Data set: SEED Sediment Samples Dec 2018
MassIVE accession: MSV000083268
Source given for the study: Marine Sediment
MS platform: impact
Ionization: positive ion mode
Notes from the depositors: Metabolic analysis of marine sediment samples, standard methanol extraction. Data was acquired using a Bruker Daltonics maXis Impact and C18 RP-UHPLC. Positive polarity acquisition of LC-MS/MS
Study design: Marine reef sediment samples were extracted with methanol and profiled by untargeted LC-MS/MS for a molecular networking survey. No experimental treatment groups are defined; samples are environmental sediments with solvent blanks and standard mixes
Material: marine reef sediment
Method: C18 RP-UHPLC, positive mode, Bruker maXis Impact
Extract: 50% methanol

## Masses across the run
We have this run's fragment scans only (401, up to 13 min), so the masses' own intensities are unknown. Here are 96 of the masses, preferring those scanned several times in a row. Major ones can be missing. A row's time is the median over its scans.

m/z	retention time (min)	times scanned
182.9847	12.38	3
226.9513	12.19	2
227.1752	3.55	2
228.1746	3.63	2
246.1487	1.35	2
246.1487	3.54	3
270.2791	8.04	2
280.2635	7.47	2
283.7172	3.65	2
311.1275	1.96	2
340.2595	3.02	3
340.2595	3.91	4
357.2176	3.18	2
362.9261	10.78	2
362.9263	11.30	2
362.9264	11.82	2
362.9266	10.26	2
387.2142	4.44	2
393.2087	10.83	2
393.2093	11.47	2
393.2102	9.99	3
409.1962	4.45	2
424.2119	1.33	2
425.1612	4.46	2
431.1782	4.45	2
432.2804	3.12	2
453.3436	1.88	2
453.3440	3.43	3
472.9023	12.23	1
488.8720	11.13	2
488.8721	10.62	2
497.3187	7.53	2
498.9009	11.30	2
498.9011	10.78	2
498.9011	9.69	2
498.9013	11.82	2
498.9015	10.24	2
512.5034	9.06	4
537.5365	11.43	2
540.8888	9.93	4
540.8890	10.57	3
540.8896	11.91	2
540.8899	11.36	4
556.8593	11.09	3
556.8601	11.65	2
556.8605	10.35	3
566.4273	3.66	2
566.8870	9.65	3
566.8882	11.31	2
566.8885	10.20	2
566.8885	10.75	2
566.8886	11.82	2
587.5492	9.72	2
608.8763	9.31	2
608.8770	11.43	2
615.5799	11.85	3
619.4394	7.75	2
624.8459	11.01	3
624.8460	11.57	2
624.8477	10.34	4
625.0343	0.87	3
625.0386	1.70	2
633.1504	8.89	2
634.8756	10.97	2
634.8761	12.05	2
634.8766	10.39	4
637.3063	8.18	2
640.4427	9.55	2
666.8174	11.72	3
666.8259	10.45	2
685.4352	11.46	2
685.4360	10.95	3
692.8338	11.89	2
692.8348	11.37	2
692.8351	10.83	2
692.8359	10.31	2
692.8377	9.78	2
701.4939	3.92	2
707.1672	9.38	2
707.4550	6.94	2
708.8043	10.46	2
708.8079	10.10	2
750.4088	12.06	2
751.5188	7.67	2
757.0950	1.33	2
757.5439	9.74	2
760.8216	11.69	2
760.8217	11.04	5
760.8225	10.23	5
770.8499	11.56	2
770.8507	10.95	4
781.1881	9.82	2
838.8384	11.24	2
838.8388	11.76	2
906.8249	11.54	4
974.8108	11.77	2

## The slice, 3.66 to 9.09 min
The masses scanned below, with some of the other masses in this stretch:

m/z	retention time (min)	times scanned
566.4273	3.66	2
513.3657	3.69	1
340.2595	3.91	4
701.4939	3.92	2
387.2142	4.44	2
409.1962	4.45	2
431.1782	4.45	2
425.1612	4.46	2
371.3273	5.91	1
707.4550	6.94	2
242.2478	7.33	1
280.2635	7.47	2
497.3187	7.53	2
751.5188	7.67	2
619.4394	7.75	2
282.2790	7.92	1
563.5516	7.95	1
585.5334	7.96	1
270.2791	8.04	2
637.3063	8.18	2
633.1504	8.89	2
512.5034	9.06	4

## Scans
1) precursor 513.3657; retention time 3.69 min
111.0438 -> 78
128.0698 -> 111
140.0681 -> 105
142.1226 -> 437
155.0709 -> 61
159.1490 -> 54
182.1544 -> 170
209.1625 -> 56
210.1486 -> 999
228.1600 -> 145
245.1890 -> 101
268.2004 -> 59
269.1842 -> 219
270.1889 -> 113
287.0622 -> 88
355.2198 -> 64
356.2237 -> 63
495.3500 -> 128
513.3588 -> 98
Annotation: C26H49N4O6+; most likely C26H48N4O6 as [M+H]+. No structure assigned. Likely class: Fatty Acyls.
Peak formulas, by exact mass:
  111.0438: C6H7O2+
  128.0698: C6H10NO2+
  142.1226: C8H16NO+
  155.0709: C8H11O3+
  159.1490: C8H19N2O+
  182.1544: C11H20NO+
  210.1486: C12H20NO2+
  228.1600: C12H22NO3+
  245.1890: C17H25O+
  513.3588: C26H49N4O6+ precursor

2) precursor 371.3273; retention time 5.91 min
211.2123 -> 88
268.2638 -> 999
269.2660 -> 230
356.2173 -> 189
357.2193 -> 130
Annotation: Ion formula C21H43N2O3+; adduct and structure open.
Peak formulas, by exact mass:
  268.2638: C17H34NO+

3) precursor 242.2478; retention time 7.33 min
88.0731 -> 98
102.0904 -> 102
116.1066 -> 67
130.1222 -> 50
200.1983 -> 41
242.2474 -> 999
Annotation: C15H32NO+; most likely C15H31NO as [M+H]+. No structure assigned. Likely class: Fatty Acyls.
Peak formulas, by exact mass:
  102.0904: C5H12NO+
  116.1066: C6H14NO+
  130.1222: C7H16NO+
  242.2474: C15H32NO+ precursor
Candidates for C15H31NO [M+H]+, with the chance of each:
  N-methyltetradecanamide, CCCCCCCCCCCCCC(=O)NC 0.09
  Pentadecanamide, CCCCCCCCCCCCCCC(N)=O 0.06
  other 0.85

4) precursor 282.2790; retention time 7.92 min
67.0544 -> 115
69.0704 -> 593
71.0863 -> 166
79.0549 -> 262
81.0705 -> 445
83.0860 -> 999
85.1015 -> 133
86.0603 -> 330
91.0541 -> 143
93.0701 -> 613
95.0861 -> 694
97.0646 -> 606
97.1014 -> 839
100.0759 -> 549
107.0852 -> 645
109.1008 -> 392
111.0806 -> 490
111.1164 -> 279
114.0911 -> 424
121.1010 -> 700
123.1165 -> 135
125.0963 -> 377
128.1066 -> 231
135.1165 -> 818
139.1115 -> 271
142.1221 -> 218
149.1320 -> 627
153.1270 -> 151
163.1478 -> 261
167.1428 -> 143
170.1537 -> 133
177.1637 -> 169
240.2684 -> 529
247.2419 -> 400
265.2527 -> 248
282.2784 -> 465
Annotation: Ion formula C18H36NO+; adduct and structure open. Likely class: Fatty Acyls.
Peak formulas, by exact mass:
  67.0544: C5H7+
  69.0704: C5H9+
  71.0863: C5H11+
  79.0549: C6H7+
  81.0705: C6H9+
  83.0860: C6H11+
  85.1015: C6H13+
  86.0603: C4H8NO+
  91.0541: C7H7+
  93.0701: C7H9+
  95.0861: C7H11+
  97.0646: C6H9O+
  97.1014: C7H13+
  100.0759: C5H10NO+
  107.0852: C8H11+
  109.1008: C8H13+
  111.0806: C7H11O+
  111.1164: C8H15+
  114.0911: C6H12NO+
  121.1010: C9H13+
  123.1165: C9H15+
  125.0963: C8H13O+
  128.1066: C7H14NO+
  135.1165: C10H15+
  139.1115: C9H15O+
  142.1221: C8H16NO+
  149.1320: C11H17+
  153.1270: C10H17O+
  167.1428: C11H19O+
  170.1537: C10H20NO+
  240.2684: C16H34N+ (C2H2O lost)
  247.2419: C18H31+ (H2O + NH3 lost)
  265.2527: C18H33O+ (NH3 lost)
  282.2784: C18H36NO+ precursor

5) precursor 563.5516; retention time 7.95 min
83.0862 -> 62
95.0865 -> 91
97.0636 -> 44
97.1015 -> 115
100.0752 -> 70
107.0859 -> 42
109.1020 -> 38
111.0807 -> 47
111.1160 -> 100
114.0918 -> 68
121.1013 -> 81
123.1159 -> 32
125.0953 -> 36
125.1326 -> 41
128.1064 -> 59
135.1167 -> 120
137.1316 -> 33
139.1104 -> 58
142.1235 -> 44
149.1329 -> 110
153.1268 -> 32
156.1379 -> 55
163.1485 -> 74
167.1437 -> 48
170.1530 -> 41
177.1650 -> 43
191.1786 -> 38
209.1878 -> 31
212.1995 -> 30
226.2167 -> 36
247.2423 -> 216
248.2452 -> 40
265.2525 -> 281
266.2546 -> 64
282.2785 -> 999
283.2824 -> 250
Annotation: Ion formula C36H71N2O2+; adduct and structure open. Likely class: Fatty Acyls.
Peak formulas, by exact mass:
  83.0862: C6H11+
  97.1015: C7H13+
  100.0752: C5H10NO+
  107.0859: C8H11+
  111.0807: C7H11O+
  111.1160: C8H15+
  114.0918: C6H12NO+
  121.1013: C9H13+
  125.1326: C9H17+
  128.1064: C7H14NO+
  135.1167: C10H15+
  149.1329: C11H17+
  156.1379: C9H18NO+
  163.1485: C12H19+
  167.1437: C11H19O+
  170.1530: C10H20NO+
  247.2423: C18H31+
  265.2525: C18H33O+
  282.2785: C18H36NO+

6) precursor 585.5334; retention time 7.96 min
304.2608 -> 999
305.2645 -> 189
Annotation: Ion formula C36H70N2NaO2+; adduct and structure open.
Peak formulas, by exact mass:
  304.2608: C18H35NNaO+

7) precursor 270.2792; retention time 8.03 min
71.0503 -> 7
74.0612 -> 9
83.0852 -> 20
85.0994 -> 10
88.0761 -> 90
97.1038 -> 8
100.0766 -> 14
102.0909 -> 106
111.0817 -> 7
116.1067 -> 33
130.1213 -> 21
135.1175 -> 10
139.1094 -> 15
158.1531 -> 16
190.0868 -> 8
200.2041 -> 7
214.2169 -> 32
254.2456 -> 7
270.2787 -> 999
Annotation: C17H36NO+; most likely C17H35NO as [M+H]+. No structure assigned.
Peak formulas, by exact mass:
  83.0852: C6H11+
  88.0761: C4H10NO+
  102.0909: C5H12NO+
  116.1067: C6H14NO+
  135.1175: C10H15+
  158.1531: C9H20NO+
  214.2169: C13H28NO+ (C4H8 lost)
  270.2787: C17H36NO+ precursor

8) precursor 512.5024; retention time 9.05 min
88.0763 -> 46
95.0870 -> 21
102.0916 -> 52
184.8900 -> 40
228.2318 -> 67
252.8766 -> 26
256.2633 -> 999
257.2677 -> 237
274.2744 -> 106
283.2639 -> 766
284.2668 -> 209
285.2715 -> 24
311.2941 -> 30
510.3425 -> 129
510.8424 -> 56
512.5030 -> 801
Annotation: Ion formula C32H66NO3+; adduct and structure open.
Peak formulas, by exact mass:
  88.0763: C4H10NO+
  102.0916: C5H12NO+
  228.2318: C14H30NO+
  256.2633: C16H34NO+
  274.2744: C16H36NO2+
  283.2639: C18H35O2+
  512.5030: C32H66NO3+ precursor

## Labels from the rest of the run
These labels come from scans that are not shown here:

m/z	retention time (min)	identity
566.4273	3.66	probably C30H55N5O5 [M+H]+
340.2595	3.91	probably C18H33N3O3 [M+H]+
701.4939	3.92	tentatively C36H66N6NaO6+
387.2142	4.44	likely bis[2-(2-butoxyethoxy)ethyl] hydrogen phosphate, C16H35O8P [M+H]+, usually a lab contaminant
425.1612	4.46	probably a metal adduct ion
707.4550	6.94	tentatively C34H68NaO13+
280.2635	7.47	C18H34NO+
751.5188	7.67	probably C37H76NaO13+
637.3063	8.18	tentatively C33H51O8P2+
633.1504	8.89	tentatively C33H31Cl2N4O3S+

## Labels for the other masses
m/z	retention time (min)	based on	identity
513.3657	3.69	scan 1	probably C26H48N4O6 [M+H]+
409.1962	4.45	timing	probably [M+Na]+ of the molecule that gives 387.2142 (C16H35O8P), usually a lab contaminant
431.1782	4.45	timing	probably [M+2Na-H]+ of the molecule that gives 387.2142 (C16H35O8P), usually a lab contaminant
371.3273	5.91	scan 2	C21H43N2O3+
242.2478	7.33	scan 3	probably C15H31NO [M+H]+
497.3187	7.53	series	probably a PEG-type polymer or detergent, in a series 44.026 Da apart in neutral mass
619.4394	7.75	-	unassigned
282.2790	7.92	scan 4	C18H36NO+
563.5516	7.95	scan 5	C36H71N2O2+
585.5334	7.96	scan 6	C36H70N2NaO2+
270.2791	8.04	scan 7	probably C17H35NO [M+H]+
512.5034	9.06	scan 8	C32H66NO3+

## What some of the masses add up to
- At 4.44 min, 3 masses probably come from one molecule, likely bis[2-(2-butoxyethoxy)ethyl] hydrogen phosphate (C16H35O8P), usually a lab contaminant: 387.2142 [M+H]+, 409.1962 [M+Na]+ and 431.1782 [M+2Na-H]+.